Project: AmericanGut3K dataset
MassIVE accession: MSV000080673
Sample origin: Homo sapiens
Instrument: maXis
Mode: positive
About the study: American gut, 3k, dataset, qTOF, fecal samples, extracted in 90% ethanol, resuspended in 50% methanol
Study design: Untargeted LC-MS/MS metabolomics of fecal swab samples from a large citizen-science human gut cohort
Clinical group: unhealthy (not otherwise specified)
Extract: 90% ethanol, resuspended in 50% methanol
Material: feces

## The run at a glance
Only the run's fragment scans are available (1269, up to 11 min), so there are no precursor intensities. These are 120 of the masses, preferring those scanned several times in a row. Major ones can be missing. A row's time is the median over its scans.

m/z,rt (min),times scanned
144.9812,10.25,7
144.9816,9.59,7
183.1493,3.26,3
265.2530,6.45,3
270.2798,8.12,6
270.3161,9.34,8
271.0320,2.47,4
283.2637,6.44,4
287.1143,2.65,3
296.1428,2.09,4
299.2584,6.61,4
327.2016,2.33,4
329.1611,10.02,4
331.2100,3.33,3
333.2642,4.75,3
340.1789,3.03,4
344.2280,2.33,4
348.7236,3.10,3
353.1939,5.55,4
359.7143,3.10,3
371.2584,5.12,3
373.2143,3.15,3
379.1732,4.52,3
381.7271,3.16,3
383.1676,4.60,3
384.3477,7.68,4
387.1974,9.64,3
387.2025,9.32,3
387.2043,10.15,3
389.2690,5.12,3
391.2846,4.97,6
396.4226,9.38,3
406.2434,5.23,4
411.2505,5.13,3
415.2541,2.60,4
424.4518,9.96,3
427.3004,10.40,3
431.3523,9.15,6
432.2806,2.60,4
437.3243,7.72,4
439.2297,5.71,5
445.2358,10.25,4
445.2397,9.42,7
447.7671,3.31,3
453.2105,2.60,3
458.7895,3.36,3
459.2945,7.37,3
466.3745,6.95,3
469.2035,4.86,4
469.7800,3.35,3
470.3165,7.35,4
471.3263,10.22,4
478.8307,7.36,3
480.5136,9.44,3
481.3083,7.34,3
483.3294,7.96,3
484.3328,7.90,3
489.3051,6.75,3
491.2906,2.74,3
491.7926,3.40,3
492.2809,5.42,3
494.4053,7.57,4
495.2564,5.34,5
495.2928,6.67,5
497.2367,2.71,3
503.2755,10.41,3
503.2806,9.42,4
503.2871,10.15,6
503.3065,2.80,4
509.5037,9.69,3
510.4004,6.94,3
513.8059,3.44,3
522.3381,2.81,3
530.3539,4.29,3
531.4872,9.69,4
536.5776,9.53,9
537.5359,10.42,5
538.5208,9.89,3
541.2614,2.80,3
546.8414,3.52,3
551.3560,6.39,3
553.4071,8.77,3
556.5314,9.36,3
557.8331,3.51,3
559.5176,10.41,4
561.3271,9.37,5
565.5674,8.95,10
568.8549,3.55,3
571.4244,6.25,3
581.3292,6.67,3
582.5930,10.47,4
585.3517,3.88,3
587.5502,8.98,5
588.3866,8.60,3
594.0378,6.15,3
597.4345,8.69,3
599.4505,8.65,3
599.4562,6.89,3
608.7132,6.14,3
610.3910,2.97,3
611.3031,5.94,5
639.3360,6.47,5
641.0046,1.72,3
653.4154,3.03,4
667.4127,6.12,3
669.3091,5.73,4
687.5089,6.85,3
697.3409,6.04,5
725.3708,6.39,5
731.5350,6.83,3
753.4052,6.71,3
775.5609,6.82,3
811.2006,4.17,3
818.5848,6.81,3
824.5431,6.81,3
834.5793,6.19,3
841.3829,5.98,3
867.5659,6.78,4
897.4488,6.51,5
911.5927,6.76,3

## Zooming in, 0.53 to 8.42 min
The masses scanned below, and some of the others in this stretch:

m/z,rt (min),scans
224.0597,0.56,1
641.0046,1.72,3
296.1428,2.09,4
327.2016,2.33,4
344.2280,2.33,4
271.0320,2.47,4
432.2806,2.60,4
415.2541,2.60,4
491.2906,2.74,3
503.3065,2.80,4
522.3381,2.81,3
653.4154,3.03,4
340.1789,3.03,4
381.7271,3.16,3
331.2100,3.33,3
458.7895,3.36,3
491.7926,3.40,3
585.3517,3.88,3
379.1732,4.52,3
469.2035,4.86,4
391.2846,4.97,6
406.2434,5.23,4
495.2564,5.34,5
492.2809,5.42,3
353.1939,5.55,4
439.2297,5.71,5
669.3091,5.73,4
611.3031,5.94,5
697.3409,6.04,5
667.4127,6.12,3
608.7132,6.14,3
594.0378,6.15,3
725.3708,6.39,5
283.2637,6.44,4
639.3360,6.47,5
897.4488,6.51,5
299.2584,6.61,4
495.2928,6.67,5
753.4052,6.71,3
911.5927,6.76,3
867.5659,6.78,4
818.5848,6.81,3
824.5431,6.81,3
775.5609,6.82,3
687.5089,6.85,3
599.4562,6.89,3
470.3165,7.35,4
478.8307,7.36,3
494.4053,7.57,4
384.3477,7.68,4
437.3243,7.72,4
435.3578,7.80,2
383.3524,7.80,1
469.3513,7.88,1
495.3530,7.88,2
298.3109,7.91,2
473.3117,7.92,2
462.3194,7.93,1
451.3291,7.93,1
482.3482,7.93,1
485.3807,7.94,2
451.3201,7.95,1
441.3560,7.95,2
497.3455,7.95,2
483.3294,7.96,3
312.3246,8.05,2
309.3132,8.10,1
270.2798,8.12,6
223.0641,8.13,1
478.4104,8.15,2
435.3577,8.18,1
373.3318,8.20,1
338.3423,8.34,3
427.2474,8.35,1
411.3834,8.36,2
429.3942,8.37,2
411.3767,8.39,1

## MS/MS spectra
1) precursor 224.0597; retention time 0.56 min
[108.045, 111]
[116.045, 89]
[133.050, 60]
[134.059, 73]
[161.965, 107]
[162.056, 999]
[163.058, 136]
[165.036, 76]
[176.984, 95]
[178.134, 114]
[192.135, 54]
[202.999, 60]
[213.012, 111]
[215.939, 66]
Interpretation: Small ions: 108.045 C6H6NO+. No formula scored well. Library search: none.

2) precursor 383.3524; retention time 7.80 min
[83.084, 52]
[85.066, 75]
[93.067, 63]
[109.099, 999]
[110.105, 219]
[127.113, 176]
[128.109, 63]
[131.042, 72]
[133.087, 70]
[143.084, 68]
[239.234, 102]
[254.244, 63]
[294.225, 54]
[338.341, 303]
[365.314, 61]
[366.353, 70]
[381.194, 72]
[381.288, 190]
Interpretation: The ion is C24H47O3+. Some main peaks are unassigned, so the spectrum may be mixed.

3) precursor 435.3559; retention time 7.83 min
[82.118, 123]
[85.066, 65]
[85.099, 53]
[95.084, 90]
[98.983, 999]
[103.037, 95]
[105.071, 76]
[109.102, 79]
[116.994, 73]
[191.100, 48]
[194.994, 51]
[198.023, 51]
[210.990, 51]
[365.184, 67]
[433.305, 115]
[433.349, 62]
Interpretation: Tentative composition C24H48N2NaO3+. A better scan would help confirm this.
Assigned peaks: 85.066: C5H9O+
Possible structures for C24H48N2O3 [M+Na]+ (probability): 2-amino-6-(octadecanoylamino)hexanoic acid, CCCCCCCCCCCCCCCCCC(=O)NCCCCC(N)C(=O)O, p=0.34 | something else, p=0.66

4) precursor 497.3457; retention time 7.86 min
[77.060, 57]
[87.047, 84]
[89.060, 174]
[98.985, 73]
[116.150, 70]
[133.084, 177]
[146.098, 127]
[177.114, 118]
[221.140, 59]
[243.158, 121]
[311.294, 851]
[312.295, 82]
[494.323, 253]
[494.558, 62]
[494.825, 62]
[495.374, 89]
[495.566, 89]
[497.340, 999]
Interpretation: Small ions: 89.060 C4H9O2+, 77.060 C3H9O2+. No formula scored well. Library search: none.

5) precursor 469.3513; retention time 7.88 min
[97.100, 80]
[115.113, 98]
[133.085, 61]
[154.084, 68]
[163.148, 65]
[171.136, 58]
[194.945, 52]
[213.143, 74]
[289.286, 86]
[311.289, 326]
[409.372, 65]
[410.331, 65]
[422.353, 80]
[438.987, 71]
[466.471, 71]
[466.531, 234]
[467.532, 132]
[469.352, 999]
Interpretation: Neutral losses: C6H12O6 to 289.286. Small ions: 163.148 C12H19+. No formula scored well. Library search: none.

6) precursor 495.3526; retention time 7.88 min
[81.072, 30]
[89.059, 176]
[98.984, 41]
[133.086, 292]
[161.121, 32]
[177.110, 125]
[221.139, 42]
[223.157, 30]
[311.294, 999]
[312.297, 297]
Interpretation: Tentative composition C24H52N2O6P+. A better scan would help confirm this.
Assigned peaks: 98.984: H4O4P+ | 311.294: C20H39O2+

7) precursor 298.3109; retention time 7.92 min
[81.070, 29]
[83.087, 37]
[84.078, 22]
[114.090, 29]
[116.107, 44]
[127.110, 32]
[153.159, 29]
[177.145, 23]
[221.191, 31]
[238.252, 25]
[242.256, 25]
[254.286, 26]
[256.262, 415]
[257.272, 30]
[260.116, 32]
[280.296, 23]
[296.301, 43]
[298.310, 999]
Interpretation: Likely formula C19H39NO ([M+H]+, ion C19H40NO+).
Assigned peaks: 81.070: C6H9+ | 116.107: C6H14NO+ | 238.252: C16H32N+ (C3H8O lost) | 256.262: C16H34NO+ (C3H6 lost) | 298.310: C19H40NO+ precursor
Possible structures for C19H39NO [M+H]+ (probability): Hexadecanoic acid propylamide, CCCCCCCCCCCCCCCC(=O)NCCC, p=0.12 | Palmitoylisopropylamide, CCCCCCCCCCCCCCCC(=O)NC(C)C, p=0.09 | something else, p=0.79

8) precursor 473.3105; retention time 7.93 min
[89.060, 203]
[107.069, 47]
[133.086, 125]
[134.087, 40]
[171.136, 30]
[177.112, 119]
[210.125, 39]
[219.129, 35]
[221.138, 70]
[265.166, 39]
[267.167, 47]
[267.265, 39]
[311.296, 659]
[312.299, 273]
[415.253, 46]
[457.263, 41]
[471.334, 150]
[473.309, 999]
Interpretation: Tentative composition C25H45O8+. A better scan would help confirm this.

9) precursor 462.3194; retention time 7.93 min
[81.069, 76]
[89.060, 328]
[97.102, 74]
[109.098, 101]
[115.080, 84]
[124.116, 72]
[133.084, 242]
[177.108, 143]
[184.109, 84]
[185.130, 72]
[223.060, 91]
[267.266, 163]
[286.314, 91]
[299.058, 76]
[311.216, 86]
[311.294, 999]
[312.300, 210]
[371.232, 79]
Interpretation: Tentative composition C27H44NO5+. A better scan would help confirm this.
Assigned peaks: 81.069: C6H9+ | 223.060: C11H11O5+ | 311.294: C20H39O2+
Possible structures for C27H40O5 [M+NH4]+ (probability): CC1CCC2(OC1)OC1CC3C4CCC5CC(O)CCC5(C)C4C(=O)C(=O)C3(C)C1C2C, p=0.10 | CC1COC2(OC3CC4C5CCC6CC(O)CCC6(C)C5CC(=O)C4(C)C3C2C)C(=O)C1, p=0.07 | Nummularogenin, CC1CCC2(OC1)OC1CC3C4CCC5CC(O)C(=O)CC5(C)C4CC(=O)C3(C)C1C2C, p=0.03 | something else, p=0.80

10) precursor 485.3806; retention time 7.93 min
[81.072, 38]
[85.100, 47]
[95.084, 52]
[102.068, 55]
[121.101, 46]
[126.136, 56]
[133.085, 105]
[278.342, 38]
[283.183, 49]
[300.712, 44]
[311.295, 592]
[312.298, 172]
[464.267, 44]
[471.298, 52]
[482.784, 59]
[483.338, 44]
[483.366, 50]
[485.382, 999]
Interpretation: Tentative composition C28H53O6+. A better scan would help confirm this.
Assigned peaks: 85.100: C6H13+ | 95.084: C7H11+ | 121.101: C9H13+ | 311.295: C20H39O2+ | 485.382: C28H53O6+ precursor
Possible structures for C28H52O6 [M+H]+ (probability): C=C(C)C(=O)OCCOCCOCCOC(=O)CCCCCCCCCCCCCCCCC, p=0.20 | something else, p=0.80

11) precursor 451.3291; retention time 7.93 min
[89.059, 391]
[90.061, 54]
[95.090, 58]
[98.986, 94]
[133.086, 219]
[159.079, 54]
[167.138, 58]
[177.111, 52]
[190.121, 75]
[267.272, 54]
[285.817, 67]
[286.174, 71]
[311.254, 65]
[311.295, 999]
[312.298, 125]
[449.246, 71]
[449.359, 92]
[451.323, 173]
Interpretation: Small ions: 133.086 C6H13O3+, 89.059 C4H9O2+. No formula scored well. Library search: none.

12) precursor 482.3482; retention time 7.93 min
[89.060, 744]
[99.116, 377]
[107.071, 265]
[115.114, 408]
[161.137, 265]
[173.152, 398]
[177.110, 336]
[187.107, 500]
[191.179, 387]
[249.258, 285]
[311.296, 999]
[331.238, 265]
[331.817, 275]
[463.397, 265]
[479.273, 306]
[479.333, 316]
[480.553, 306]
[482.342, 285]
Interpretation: Small ions: 107.071 C4H11O3+, 99.116 C7H15+, 89.060 C4H9O2+. No formula scored well. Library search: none.

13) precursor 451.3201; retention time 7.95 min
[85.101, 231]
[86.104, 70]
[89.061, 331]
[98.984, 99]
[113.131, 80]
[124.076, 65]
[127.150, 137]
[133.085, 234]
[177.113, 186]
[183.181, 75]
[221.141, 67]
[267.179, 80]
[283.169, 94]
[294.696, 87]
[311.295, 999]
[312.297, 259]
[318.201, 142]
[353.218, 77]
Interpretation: Small ions: 124.076 C7H10NO+, 89.061 C4H9O2+, 85.101 C6H13+. Formula candidates: C23H48O6P+ 0.12. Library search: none.

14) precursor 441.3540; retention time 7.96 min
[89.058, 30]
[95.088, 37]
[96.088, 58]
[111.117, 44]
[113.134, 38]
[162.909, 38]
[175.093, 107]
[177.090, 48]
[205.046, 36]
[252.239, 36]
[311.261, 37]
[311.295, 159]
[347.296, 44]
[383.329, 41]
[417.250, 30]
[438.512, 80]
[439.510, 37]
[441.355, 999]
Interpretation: Tentative composition C26H49O5+. A better scan would help confirm this.

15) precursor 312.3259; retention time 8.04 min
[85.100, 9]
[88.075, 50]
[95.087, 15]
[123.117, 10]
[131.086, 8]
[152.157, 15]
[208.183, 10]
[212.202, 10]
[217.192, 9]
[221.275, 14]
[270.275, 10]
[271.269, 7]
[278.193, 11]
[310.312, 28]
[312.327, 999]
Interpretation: Likely formula C20H41NO ([M+H]+, ion C20H42NO+).

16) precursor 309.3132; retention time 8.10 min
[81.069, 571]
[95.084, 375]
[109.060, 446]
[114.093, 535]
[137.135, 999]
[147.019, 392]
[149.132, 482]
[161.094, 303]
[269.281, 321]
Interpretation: Tentative composition C21H41O+. A better scan would help confirm this.

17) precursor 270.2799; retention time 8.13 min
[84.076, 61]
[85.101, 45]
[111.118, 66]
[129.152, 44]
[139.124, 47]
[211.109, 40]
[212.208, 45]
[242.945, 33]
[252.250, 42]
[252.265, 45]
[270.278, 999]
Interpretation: Tentative composition C17H36NO+.

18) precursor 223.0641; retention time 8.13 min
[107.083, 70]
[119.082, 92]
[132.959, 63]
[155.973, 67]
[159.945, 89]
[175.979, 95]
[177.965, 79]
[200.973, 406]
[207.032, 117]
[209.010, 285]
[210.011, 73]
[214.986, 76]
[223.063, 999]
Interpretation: Tentative composition C9H19S3+. A better scan would help confirm this.

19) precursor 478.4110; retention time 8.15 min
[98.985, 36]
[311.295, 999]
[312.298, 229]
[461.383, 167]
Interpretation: The ion is C26H56NO6+. Some main peaks are unassigned, so the spectrum may be mixed.

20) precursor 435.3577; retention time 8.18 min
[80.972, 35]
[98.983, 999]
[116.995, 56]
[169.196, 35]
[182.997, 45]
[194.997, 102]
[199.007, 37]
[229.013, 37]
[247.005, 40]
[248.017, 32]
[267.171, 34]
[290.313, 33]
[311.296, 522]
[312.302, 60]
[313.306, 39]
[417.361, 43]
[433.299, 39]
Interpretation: [M+H]+ of C24H51O4P; best candidate, uncertain: Tris(2-ethylhexyl)phosphate, CCCCC(CC)COP(=O)(OCC(CC)CCCC)OCC(CC)CCCC. Likely class: Organic phosphoric acids and derivatives. A better scan would help confirm this.
Assigned peaks: 98.983: H4O4P+
Possible structures for C24H51O4P [M+H]+ (probability): Tris(2-ethylhexyl)phosphate, CCCCC(CC)COP(=O)(OCC(CC)CCCC)OCC(CC)CCCC, p=0.60 | dodecyl dihexyl phosphate, CCCCCCCCCCCCOP(=O)(OCCCCCC)OCCCCCC, p=0.07 | trioctyl phosphate, CCCCCCCCOP(=O)(OCCCCCCCC)OCCCCCCCC, p=0.05 | didodecyl hydrogen phosphate, CCCCCCCCCCCCOP(=O)(O)OCCCCCCCCCCCC, p=0.03 | something else, p=0.25

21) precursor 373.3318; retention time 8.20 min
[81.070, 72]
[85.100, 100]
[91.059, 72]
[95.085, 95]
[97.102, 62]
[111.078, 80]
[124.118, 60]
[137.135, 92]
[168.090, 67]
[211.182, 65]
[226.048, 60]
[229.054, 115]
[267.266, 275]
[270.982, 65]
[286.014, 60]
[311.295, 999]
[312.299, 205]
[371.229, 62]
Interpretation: Likely formula C22H44O4 ([M+H]+, ion C22H45O4+).
Assigned peaks: 81.070: C6H9+ | 85.100: C6H13+ | 95.085: C7H11+ | 97.102: C7H13+ | 267.266: C18H35O+ | 311.295: C20H39O2+ (C2H6O2 lost)
Possible structures for C22H44O4 [M+H]+ (probability): 2-(2-hydroxyethoxy)ethyl octadecanoate, CCCCCCCCCCCCCCCCCC(=O)OCCOCCO, p=0.37 | 2-(2-hydroxyethoxy)ethyl 16-methylheptadecanoate, CC(C)CCCCCCCCCCCCCCC(=O)OCCOCCO, p=0.13 | 2-(2-hydroxyethoxy)ethyl 2-octyldecanoate, CCCCCCCCC(CCCCCCCC)C(=O)OCCOCCO, p=0.05 | something else, p=0.45

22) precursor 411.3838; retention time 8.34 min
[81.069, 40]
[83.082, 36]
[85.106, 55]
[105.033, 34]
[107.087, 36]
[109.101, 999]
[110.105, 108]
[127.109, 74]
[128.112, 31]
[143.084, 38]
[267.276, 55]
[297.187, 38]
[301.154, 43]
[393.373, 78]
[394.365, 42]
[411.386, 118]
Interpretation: Likely formula C26H50O3 ([M+H]+, ion C26H51O3+). A better scan would help confirm this.
Assigned peaks: 81.069: C6H9+ | 109.101: C8H13+ | 393.373: C26H49O2+ (H2O lost) | 411.386: C26H51O3+ precursor
Possible structures for C26H50O3 [M+H]+ (probability): 4-(oxolan-2-yl)butan-2-yl octadecanoate, CCCCCCCCCCCCCCCCCC(=O)OC(C)CCC1CCCO1, p=0.13 | something else, p=0.87

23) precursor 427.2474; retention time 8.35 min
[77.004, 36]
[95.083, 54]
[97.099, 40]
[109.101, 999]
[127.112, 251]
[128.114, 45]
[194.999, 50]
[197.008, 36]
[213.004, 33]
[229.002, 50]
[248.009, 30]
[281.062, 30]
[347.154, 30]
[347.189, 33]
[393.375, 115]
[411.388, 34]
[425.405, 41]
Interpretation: Tentative composition C26H35O5+.
Assigned peaks: 109.101: C8H13+ | 127.112: C8H15O+
Possible structures for C26H34O5 [M+H]+ (probability): Penisarin B, COc1cc(C)c2c3c(c(=O)oc2c1)CC(C1(C)CCC2C(C)(C)C(O)CCC21C)O3, p=0.20 | something else, p=0.80

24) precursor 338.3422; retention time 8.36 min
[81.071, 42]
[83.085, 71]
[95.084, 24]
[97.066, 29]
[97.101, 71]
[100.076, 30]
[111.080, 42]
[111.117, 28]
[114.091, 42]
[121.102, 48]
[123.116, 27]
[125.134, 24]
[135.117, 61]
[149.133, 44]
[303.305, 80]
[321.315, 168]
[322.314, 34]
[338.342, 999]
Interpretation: A weak lead: FA 22:1 amide, C22H43NO, [M+H]+.
Assigned peaks: 83.085: C6H11+ | 97.101: C7H13+ | 100.076: C5H10NO+ | 111.080: C7H11O+ | 111.117: C8H15+ | 114.091: C6H12NO+ | 121.102: C9H13+ | 123.116: C9H15+ | 135.117: C10H15+ | 149.133: C11H17+ | 303.305: C22H39+ (H2O + NH3 lost) | 321.315: C22H41O+ (NH3 lost) | 338.342: C22H44NO+ precursor

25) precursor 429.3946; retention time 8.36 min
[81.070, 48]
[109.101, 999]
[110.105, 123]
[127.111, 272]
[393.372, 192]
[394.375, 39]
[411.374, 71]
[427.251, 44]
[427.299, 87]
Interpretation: The ion is C26H53O4+. A better scan would help confirm this.
Assigned peaks: 81.070: C6H9+ | 109.101: C8H13+ | 127.111: C8H15O+ | 393.372: C26H49O2+ (2 H2O lost)

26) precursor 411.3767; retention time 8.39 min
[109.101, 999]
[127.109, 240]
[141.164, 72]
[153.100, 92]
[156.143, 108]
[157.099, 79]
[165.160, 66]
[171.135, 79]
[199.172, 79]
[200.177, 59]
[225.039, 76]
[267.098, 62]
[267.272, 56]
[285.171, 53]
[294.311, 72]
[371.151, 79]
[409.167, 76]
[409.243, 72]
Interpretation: Small ions: 141.164 C10H21+, 109.101 C8H13+. No formula scored well. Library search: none.

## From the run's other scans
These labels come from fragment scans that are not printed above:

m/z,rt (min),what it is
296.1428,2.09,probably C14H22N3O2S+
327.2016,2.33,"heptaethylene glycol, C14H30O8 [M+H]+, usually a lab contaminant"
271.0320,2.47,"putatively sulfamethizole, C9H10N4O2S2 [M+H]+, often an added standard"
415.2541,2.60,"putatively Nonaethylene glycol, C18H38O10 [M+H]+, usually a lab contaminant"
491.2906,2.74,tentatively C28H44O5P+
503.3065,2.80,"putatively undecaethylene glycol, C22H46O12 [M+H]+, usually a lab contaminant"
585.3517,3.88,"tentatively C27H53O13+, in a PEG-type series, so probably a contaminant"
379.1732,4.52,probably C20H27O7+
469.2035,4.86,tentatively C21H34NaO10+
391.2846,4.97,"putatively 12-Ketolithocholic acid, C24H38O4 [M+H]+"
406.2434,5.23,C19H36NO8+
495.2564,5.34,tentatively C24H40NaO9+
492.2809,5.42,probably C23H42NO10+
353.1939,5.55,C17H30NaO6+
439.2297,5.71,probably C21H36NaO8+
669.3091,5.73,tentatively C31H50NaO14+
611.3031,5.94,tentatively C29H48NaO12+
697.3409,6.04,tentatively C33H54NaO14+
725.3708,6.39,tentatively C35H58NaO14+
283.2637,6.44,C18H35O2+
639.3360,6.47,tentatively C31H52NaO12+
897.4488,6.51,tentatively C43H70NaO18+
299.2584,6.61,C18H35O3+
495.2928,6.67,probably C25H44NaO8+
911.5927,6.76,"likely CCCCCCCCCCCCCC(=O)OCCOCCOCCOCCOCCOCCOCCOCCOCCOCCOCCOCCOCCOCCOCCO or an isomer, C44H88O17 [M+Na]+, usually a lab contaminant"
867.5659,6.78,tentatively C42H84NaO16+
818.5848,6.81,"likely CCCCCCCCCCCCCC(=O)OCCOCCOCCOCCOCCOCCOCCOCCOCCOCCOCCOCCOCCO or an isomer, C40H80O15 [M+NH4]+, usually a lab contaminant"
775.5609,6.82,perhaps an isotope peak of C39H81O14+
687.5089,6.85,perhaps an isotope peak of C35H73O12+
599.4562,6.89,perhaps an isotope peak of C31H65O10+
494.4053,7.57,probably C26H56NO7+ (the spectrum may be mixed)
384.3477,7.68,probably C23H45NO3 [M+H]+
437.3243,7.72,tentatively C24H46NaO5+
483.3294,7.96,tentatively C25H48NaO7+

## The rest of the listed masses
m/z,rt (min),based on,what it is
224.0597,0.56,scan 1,unlabelled
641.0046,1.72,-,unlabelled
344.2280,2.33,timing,"probably [M+NH4]+ of the molecule that gives 327.2016 (heptaethylene glycol), usually a lab contaminant"
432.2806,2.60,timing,"probably [M+NH4]+ of the molecule that gives 415.2541 (putatively Nonaethylene glycol), usually a lab contaminant"
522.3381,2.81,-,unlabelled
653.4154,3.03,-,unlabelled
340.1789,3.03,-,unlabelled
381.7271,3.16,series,"probably an ethoxylated polymer, in a series with steps of C2H4O"
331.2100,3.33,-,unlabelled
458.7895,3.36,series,"probably an ethoxylated polymer, in a series with steps of C2H4O"
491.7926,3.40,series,"probably an ethoxylated polymer, in a series with steps of C2H4O"
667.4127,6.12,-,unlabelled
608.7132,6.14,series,"probably an ethoxylated polymer, in a series with steps of C2H4O"
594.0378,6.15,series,"probably an ethoxylated polymer, in a series with steps of C2H4O"
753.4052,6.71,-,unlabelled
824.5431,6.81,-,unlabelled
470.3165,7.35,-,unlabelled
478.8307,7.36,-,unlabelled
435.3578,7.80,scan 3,tentatively C24H48N2NaO3+
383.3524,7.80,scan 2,probably C24H47O3+ (the spectrum may be mixed)
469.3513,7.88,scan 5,unlabelled
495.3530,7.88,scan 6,tentatively C24H52N2O6P+
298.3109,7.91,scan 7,probably C19H39NO [M+H]+
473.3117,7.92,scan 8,tentatively C25H45O8+
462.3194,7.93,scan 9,tentatively C27H44NO5+
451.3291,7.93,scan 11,unlabelled
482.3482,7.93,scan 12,unlabelled
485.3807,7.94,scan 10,tentatively C28H53O6+
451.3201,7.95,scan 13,unlabelled
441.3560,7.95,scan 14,tentatively C26H49O5+
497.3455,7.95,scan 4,unlabelled
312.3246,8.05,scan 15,probably C20H41NO [M+H]+
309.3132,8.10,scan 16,tentatively C21H41O+
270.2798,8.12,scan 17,tentatively C17H36NO+
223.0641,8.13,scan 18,tentatively C9H19S3+
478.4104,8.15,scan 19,probably C26H56NO6+ (the spectrum may be mixed)
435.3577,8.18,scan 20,"tentatively Tris(2-ethylhexyl)phosphate, C24H51O4P [M+H]+, usually a lab contaminant"
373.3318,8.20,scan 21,probably C22H44O4 [M+H]+
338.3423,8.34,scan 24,"tentatively FA 22:1 amide, C22H43NO [M+H]+, usually a lab contaminant"
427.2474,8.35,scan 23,tentatively C26H35O5+
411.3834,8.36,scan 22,probably C26H50O3 [M+H]+
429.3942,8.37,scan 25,probably C26H53O4+
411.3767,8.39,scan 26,unlabelled

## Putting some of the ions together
- At 2.33 min, 2 masses probably come from one molecule, heptaethylene glycol (C14H30O8), usually a lab contaminant: 327.2016 [M+H]+ and 344.2280 [M+NH4]+.
- At 2.60 min, 2 masses probably come from one molecule, putatively Nonaethylene glycol (C18H38O10), usually a lab contaminant: 415.2541 [M+H]+ and 432.2806 [M+NH4]+.